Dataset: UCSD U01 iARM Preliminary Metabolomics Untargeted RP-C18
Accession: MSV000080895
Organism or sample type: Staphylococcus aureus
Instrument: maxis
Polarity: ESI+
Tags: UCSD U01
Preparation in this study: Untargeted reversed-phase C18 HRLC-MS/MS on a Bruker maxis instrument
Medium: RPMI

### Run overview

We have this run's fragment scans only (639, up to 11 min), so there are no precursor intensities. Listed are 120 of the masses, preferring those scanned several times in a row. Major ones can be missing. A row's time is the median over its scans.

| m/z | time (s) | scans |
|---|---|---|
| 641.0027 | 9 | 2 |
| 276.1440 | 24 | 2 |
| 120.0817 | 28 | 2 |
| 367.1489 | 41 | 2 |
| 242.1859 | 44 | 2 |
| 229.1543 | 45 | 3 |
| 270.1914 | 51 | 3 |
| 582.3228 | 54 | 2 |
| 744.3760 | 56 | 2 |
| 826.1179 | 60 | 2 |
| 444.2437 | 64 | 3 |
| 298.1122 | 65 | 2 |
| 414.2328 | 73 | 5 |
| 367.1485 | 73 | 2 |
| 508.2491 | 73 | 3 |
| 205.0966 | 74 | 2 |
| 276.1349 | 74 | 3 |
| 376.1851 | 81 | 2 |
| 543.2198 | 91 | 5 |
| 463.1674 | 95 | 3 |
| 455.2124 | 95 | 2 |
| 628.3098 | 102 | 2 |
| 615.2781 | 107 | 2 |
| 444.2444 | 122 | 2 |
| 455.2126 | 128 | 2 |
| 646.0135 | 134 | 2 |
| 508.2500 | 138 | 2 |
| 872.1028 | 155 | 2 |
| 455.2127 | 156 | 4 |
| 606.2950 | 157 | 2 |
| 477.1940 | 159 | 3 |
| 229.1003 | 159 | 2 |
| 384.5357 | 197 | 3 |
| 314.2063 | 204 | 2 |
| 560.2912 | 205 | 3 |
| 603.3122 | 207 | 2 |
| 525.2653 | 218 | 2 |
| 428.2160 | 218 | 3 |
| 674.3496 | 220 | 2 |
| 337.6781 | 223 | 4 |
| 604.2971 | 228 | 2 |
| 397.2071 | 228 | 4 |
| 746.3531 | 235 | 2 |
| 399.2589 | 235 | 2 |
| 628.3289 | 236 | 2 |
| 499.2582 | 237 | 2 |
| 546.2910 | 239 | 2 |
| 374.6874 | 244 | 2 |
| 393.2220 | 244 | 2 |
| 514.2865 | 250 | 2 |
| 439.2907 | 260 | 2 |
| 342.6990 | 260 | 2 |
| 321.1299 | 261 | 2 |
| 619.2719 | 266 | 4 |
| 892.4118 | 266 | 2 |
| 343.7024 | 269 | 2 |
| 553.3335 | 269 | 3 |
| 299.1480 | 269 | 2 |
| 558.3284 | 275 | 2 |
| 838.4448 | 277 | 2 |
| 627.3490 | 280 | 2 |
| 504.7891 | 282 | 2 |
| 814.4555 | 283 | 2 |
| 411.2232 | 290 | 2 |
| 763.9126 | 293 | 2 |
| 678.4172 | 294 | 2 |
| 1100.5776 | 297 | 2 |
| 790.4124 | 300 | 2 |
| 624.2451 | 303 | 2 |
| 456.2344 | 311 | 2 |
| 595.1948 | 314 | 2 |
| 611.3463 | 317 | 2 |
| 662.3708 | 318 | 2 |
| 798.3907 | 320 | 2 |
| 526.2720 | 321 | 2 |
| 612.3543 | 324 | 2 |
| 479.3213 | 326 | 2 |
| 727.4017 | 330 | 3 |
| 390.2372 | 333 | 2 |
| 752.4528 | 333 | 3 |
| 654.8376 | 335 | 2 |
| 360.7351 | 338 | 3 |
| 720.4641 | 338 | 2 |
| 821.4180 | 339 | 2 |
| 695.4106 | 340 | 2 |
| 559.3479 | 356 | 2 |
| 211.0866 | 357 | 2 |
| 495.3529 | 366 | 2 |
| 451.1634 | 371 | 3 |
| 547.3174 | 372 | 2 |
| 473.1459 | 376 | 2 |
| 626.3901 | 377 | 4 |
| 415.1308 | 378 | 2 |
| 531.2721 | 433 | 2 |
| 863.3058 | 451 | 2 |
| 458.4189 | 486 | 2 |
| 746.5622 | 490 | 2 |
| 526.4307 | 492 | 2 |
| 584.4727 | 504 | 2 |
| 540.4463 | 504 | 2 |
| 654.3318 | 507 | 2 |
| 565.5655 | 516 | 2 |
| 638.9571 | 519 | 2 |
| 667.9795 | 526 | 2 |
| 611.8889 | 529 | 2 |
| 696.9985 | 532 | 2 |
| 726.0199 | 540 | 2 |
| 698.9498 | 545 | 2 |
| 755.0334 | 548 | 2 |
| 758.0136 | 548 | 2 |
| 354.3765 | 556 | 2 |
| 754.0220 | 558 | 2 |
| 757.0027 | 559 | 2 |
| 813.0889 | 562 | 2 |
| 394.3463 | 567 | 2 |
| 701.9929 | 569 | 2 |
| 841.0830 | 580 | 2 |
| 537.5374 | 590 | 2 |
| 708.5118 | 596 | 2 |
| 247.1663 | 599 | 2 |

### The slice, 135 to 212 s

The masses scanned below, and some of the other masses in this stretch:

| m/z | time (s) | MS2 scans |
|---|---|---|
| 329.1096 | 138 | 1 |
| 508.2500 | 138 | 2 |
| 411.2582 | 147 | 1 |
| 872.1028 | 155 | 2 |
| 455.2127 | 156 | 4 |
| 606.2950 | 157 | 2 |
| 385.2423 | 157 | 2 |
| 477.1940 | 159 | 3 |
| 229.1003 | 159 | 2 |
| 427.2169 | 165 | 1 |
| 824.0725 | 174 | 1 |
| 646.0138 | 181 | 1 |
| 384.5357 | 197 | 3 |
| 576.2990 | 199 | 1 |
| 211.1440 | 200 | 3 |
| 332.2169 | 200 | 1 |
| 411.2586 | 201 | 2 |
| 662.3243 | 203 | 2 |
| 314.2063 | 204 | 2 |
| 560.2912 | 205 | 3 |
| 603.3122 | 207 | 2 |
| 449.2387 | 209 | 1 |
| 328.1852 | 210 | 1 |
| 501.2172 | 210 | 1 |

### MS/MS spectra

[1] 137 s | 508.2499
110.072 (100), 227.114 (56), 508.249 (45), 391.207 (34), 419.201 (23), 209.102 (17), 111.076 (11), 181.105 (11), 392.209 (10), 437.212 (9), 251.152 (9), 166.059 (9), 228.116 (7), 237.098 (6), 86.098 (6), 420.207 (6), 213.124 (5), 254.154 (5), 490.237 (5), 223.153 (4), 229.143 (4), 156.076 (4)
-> Likely formula C22H33N7O7 ([M+H]+, ion C22H34N7O7+). (p = 0.88).
Chance of each structure for C22H33N7O7 [M+H]+:
- CCC(C)C(NC(=O)CNC(=O)C1CCC(=O)N1)C(=O)NC(Cc1cnc[nH]1)C(=O)NC(C)C(=O)O (in silico), p=0.21
- not listed, p=0.79
Peaks:
- 86.098: C5H12N+
- 110.072: C5H8N3+
- 213.124: C10H17N2O3+
- 419.201: C19H27N6O5+ loss of C3H7NO2
- 437.212: C19H29N6O6+ loss of C3H5NO
- 508.249: precursor

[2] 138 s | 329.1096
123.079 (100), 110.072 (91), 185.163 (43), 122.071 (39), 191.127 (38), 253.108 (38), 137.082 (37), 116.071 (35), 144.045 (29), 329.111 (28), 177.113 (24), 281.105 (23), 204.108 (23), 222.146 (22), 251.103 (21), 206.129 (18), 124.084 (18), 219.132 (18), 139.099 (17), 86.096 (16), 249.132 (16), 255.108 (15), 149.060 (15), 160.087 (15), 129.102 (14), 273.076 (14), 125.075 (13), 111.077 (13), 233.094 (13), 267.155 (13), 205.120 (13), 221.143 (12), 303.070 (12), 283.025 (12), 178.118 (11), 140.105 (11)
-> Losses from the precursor: CH4S to 281.105, C2H2O3 to 255.108. Fragments with one fitting formula: 116.071 C5H10NO2+, 86.096 C5H12N+. Commonly read as 86.096 (leucine or isoleucine immonium), though other structures fit.

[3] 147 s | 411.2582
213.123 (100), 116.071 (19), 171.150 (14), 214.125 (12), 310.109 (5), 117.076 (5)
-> [M+H]+ of C20H34N4O5; probably CC(C)C(N)C(=O)NC(C(=O)N1CCCC1C(=O)N1CCCC1C(=O)O)C(C)C or a near isomer. (p = 0.74).
Peaks:
- 116.071: C5H10NO2+
- 171.150: C9H19N2O+
- 213.123: C10H17N2O3+

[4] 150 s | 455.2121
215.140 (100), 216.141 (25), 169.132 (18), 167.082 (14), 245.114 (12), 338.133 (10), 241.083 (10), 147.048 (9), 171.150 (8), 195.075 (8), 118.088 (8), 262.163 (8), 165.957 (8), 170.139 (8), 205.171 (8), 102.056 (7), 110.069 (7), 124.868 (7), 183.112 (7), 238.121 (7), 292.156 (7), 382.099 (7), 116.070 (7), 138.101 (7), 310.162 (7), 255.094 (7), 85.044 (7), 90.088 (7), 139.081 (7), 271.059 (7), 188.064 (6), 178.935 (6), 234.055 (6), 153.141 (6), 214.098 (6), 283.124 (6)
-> Likely formula C20H30N4O8 ([M+H]+, ion C20H31N4O8+). A better scan would help confirm this. (p = 0.85).
Chance of each structure for C20H30N4O8 [M+H]+:
- CC(C)C(NC(=O)C1CCCN1C(=O)C(CCC(=O)O)NC(=O)C1CCC(=O)N1)C(=O)O (in silico), p=0.13
- not listed, p=0.87
Peaks:
- 102.056: C4H8NO2+
- 116.070: C5H10NO2+
- 118.088: C5H12NO2+
- 167.082: C8H11N2O2+
- 169.132: C9H17N2O+
- 171.150: C9H19N2O+
- 183.112: C9H15N2O2+
- 205.171: C13H21N2+
- 214.098: C12H12N3O+
- 215.140: C10H19N2O3+
- 234.055: C15H8NO2+
- 238.121: C11H16N3O3+
- 241.083: C10H13N2O5+
- 245.114: C10H17N2O5+
- 255.094: C6H15N4O7+
- 262.163: C19H20N+
- 271.059: C10H11N2O7+
- 283.124: C8H19N4O7+
- 292.156: C16H22NO4+
- 310.162: C11H24N3O7+
- 338.133: C15H20N3O6+

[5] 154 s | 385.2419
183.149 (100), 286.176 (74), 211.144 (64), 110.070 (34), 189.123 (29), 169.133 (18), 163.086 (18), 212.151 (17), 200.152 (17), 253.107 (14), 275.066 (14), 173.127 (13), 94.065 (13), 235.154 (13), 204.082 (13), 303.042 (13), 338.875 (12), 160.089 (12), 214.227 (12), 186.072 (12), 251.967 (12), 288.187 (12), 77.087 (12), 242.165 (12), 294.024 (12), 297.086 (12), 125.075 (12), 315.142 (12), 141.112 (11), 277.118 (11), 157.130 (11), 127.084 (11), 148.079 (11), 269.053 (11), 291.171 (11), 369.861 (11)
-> Likely formula C18H32N4O5 ([M+H]+, ion C18H33N4O5+). (p = 0.89). Likely class: Polypeptides. A better scan would help confirm this.
Chance of each structure for C18H32N4O5 [M+H]+:
- CC(C)CC(NC(=O)C1CCCN1C(=O)C(N)C(C)C)C(=O)NCC(=O)O (in silico), p=0.12
- CCC(C)C(NC(=O)C1CCCN1C(=O)C(N)C(C)C)C(=O)NCC(=O)O (in silico), p=0.03
- not listed, p=0.85
Peaks:
- 94.065: C6H8N+
- 163.086: C9H11N2O+
- 169.133: C9H17N2O+
- 183.149: C10H19N2O+
- 189.123: C8H17N2O3+
- 204.082: C15H10N+
- 211.144: C11H19N2O2+
- 214.227: C12H28N3+
- 242.165: C15H20N3+
- 253.107: C13H17O5+
- 286.176: C13H24N3O4+ loss of C5H9NO
- 291.171: C16H23N2O3+

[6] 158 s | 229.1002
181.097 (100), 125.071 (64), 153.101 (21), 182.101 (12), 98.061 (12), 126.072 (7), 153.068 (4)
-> Tentatively cyclo(methionylpropyl), CSCCC1NC(=O)C2CCCN2C1=O or a related isomer (C10H16N2O2S, [M+H]+). (p = 0.57).
Peaks:
- 98.061: C5H8NO+
- 125.071: C6H9N2O+
- 153.101: C8H13N2O+ loss of C2H4OS
- 181.097: C9H13N2O2+ loss of CH4S

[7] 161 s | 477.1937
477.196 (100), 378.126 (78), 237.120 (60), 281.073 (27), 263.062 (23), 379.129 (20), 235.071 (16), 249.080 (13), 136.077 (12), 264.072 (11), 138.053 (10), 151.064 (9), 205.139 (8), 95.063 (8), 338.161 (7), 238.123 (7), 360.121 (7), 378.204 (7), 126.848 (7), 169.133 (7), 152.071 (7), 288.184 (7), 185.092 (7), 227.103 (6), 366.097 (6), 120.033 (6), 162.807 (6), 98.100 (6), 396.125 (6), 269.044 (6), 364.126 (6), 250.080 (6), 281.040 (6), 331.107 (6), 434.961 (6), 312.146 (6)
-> Elutes with scan 4, and together they fit one molecule, C20H30N4O8, as [M+H]+ there and [M+Na]+ here. That would make the ion C20H30N4NaO8+.
Chance of each structure for C20H30N4O8 [M+Na]+:
- CC(C)C(NC(=O)C1CCCN1C(=O)C(CCC(=O)O)NC(=O)C1CCC(=O)N1)C(=O)O (in silico), p=0.15
- not listed, p=0.85
Peaks:
- 136.077: C8H10NO+
- 152.071: C8H10NO2+
- 288.184: C14H26NO5+
- 378.126: C15H21N3NaO7+ loss of C5H9NO
- 477.196: precursor

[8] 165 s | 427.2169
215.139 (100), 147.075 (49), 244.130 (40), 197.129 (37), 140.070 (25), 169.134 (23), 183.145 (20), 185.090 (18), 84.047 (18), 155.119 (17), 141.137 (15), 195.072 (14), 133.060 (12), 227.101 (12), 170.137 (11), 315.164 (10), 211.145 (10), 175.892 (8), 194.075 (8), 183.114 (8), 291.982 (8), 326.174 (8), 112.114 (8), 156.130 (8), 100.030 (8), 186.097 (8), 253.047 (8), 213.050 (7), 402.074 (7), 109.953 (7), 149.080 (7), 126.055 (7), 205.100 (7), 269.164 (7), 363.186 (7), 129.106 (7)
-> Tentative composition C19H31N4O7+. A better scan would help confirm this. (p = 0.76).
Peaks:
- 112.114: C7H14N+
- 126.055: C6H8NO2+
- 133.060: C4H9N2O3+
- 141.137: C8H17N2+
- 147.075: C5H11N2O3+
- 155.119: C8H15N2O+
- 169.134: C9H17N2O+
- 183.114: C9H15N2O2+
- 195.072: C4H11N4O5+
- 197.129: C10H17N2O2+
- 211.145: C11H19N2O2+
- 213.050: C8H9N2O5+
- 215.139: C10H19N2O3+
- 244.130: C10H18N3O4+
- 253.047: C10H9N2O6+
- 315.164: C13H23N4O5+
- 326.174: C15H24N3O5+
- 363.186: C14H27N4O7+ loss of C5H4

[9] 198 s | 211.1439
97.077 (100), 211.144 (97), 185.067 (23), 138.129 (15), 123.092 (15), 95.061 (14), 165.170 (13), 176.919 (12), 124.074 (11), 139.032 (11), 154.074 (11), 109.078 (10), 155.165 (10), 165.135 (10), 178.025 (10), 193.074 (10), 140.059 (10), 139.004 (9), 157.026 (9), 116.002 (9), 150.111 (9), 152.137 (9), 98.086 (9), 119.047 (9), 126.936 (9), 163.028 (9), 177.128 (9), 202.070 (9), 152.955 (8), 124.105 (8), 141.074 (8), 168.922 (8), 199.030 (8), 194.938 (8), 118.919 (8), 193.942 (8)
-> Tentative composition C11H19N2O2+. (p = 0.81).
Peaks:
- 95.061: C5H7N2+
- 97.077: C5H9N2+
- 109.078: C6H9N2+
- 123.092: C7H11N2+ loss of C4H8O2
- 138.129: C9H16N+ loss of C2H3NO2
- 211.144: precursor

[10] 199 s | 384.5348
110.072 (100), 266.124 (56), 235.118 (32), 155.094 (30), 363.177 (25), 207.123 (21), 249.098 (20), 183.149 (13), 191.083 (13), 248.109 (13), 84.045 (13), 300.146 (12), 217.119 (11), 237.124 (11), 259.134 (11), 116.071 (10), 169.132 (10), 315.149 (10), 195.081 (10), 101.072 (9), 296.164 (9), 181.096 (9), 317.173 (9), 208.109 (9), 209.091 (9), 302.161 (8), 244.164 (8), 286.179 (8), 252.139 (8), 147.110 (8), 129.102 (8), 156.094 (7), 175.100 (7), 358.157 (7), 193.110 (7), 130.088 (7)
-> Fragments with one fitting formula: 130.088 C6H12NO2+, 116.071 C5H10NO2+, 101.072 C4H9N2O+, 84.045 C4H6NO+.

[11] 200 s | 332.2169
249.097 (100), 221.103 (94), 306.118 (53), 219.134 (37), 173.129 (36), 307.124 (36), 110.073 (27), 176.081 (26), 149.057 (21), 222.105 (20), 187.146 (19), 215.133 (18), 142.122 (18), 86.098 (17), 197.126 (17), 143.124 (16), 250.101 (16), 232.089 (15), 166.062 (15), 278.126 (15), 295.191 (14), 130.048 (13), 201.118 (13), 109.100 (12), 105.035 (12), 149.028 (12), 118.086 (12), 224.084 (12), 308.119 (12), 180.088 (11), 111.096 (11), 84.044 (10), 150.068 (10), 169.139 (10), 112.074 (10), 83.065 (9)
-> Likely formula C15H29N3O5 ([M+H]+, ion C15H30N3O5+). (p = 0.92).
Peaks:
- 84.044: C4H6NO+
- 86.098: C5H12N+
- 105.035: C7H5O+
- 109.100: C8H13+
- 110.073: C5H8N3+
- 112.074: C6H10NO+
- 118.086: C5H12NO2+
- 142.122: C8H16NO+
- 149.057: C4H9N2O4+
- 150.068: C7H8N3O+
- 166.062: C7H8N3O2+
- 173.129: C8H17N2O2+
- 176.081: C9H10N3O+
- 180.088: C6H14NO5+
- 187.146: C9H19N2O2+
- 219.134: C9H19N2O4+

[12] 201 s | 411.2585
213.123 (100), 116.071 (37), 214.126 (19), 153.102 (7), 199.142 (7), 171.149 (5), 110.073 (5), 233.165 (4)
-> [M+H]+ of C20H34N4O5; probably CC(C)C(N)C(=O)NC(C(=O)N1CCCC1C(=O)N1CCCC1C(=O)O)C(C)C or a near isomer. (p = 0.73).
Peaks:
- 110.073: C5H8N3+
- 116.071: C5H10NO2+
- 153.102: C8H13N2O+
- 171.149: C9H19N2O+
- 213.123: C10H17N2O3+
- 233.165: C14H21N2O+

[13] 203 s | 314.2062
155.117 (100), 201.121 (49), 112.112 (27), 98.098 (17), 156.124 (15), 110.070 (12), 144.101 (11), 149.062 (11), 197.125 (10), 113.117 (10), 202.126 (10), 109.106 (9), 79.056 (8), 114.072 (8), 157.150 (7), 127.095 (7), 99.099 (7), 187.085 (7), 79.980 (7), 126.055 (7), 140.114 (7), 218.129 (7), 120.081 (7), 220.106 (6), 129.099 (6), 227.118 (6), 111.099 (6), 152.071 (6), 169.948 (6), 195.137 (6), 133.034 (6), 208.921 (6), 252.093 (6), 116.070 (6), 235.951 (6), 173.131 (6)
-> Likely formula C15H27N3O4 ([M+H]+, ion C15H28N3O4+). (p = 0.80).
Peaks:
- 79.056: C6H7+
- 98.098: C6H12N+
- 110.070: C5H8N3+
- 112.112: C7H14N+
- 116.070: C5H10NO2+
- 120.081: C8H10N+
- 126.055: C6H8NO2+
- 144.101: C7H14NO2+
- 149.062: C9H9O2+
- 152.071: C8H10NO2+
- 155.117: C8H15N2O+
- 173.131: C13H17+
- 218.129: C12H16N3O+

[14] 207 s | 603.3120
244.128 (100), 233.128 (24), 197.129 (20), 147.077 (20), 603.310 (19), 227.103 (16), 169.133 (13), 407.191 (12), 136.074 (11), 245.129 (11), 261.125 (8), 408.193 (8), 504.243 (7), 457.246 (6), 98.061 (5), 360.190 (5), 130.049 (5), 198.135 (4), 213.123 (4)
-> [M+H]+ of C29H42N6O8; probably CC(C)C(N)C(=O)N1CCCC1C(=O)NC(Cc1ccc(O)cc1)C(=O)N1CCCC1C(=O)NC(CCC(N)=O)C(=O)O or a near isomer. (p = 0.75). Likely class: Polypeptides.
Peaks:
- 98.061: C5H8NO+
- 130.049: C5H8NO3+
- 147.077: C5H11N2O3+
- 197.129: C10H17N2O2+
- 213.123: C10H17N2O3+
- 233.128: C13H17N2O2+
- 261.125: C14H17N2O3+
- 504.243: C24H34N5O7+ loss of C5H9NO
- 603.310: precursor

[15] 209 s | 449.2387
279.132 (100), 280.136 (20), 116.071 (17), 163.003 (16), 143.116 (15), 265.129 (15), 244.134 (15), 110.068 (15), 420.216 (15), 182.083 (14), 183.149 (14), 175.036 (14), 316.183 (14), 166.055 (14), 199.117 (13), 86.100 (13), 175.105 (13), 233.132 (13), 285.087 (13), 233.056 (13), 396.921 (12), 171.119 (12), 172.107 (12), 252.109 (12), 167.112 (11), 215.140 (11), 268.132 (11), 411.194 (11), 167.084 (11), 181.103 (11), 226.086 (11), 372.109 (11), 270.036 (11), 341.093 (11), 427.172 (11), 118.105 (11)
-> Likely formula C22H32N4O6 ([M+H]+, ion C22H33N4O6+). A better scan would help confirm this. (p = 0.86).
Chance of each structure for C22H32N4O6 [M+H]+:
- CCC(C)C(NC(=O)CN)C(=O)N1CCCC1C(=O)NC(Cc1ccc(O)cc1)C(=O)O (in silico), p=0.14
- not listed, p=0.86
Peaks:
- 116.071: C5H10NO2+
- 167.084: C8H11N2O2+
- 171.119: C13H15+
- 172.107: C7H14N3O2+
- 175.036: C5H7N2O5+
- 181.103: C14H13+
- 182.083: C9H12NO3+
- 183.149: C10H19N2O+
- 215.140: C10H19N2O3+
- 226.086: C14H12NO2+
- 233.056: C11H9N2O4+
- 244.134: C15H18NO2+
- 265.129: C12H17N4O3+
- 285.087: C10H13N4O6+
- 316.183: C21H22N3+
- 420.216: C21H30N3O6+ loss of CH3N

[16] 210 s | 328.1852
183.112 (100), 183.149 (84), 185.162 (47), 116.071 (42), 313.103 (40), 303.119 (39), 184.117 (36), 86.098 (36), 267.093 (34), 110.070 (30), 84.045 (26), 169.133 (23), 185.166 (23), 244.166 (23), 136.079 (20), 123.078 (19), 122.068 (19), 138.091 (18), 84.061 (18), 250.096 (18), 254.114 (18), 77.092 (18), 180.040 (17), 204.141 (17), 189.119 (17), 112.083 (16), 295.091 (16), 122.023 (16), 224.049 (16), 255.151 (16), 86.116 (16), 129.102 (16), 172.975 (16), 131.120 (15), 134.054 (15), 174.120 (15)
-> Fragments with one fitting formula: 116.071 C5H10NO2+, 86.098 C5H12N+, 84.045 C4H6NO+. Commonly read as 86.098 (leucine or isoleucine immonium), 84.045 (glutamate or glutamine fragment), though other structures fit.

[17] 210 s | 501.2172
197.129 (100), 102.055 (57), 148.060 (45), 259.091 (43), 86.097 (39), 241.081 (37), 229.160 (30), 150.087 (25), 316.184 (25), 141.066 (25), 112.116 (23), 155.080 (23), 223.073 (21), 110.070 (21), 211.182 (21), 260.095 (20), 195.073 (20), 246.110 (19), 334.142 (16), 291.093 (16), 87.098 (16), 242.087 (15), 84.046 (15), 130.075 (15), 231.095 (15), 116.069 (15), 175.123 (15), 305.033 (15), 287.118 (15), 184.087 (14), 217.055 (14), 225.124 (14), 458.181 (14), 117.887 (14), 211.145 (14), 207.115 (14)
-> Fragments with one fitting formula: 102.055 C4H8NO2+, 86.097 C5H12N+, 84.046 C4H6NO+. Commonly read as 86.097 (leucine or isoleucine immonium), 84.046 (glutamate or glutamine fragment), though other structures fit.

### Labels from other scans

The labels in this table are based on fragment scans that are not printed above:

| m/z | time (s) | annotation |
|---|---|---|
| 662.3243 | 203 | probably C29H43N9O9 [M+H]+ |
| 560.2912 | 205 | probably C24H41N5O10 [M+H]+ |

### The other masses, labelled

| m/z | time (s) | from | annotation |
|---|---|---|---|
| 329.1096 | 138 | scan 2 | not assigned |
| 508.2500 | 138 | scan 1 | probably C22H33N7O7 [M+H]+ |
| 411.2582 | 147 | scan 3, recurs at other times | likely CC(C)C(N)C(=O)NC(C(=O)N1CCCC1C(=O)N1CCCC1C(=O)O)C(C)C or an isomer, C20H34N4O5 [M+H]+ (perhaps background, or a peak's tail) |
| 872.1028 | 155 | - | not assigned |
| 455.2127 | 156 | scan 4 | probably C20H30N4O8 [M+H]+ |
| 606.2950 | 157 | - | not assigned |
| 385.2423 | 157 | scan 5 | probably C18H32N4O5 [M+H]+ |
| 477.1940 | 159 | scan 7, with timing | probably [M+Na]+ of the molecule that gives 455.2127 (C20H30N4O8) |
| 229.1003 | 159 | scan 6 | tentatively cyclo(methionylpropyl) or an isomer, C10H16N2O2S [M+H]+ |
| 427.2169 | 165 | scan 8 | tentatively C19H31N4O7+ |
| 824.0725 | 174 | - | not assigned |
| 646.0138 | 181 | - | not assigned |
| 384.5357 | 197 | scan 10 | not assigned |
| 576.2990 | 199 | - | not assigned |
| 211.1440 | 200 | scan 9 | tentatively C11H19N2O2+ |
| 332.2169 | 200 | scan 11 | probably C15H29N3O5 [M+H]+ |
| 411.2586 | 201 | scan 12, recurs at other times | likely CC(C)C(N)C(=O)NC(C(=O)N1CCCC1C(=O)N1CCCC1C(=O)O)C(C)C or an isomer, C20H34N4O5 [M+H]+ (perhaps background, or a peak's tail) |
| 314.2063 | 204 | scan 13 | probably C15H27N3O4 [M+H]+ |
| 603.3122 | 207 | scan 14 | likely CC(C)C(N)C(=O)N1CCCC1C(=O)NC(Cc1ccc(O)cc1)C(=O)N1CCCC1C(=O)NC(CCC(N)=O)C(=O)O or an isomer, C29H42N6O8 [M+H]+ |
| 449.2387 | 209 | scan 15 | probably C22H32N4O6 [M+H]+ |
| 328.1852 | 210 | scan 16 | not assigned |
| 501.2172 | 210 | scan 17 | not assigned |

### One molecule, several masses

- At 156 s, 2 masses probably come from one molecule, C20H30N4O8: 455.2127 [M+H]+ and 477.1940 [M+Na]+.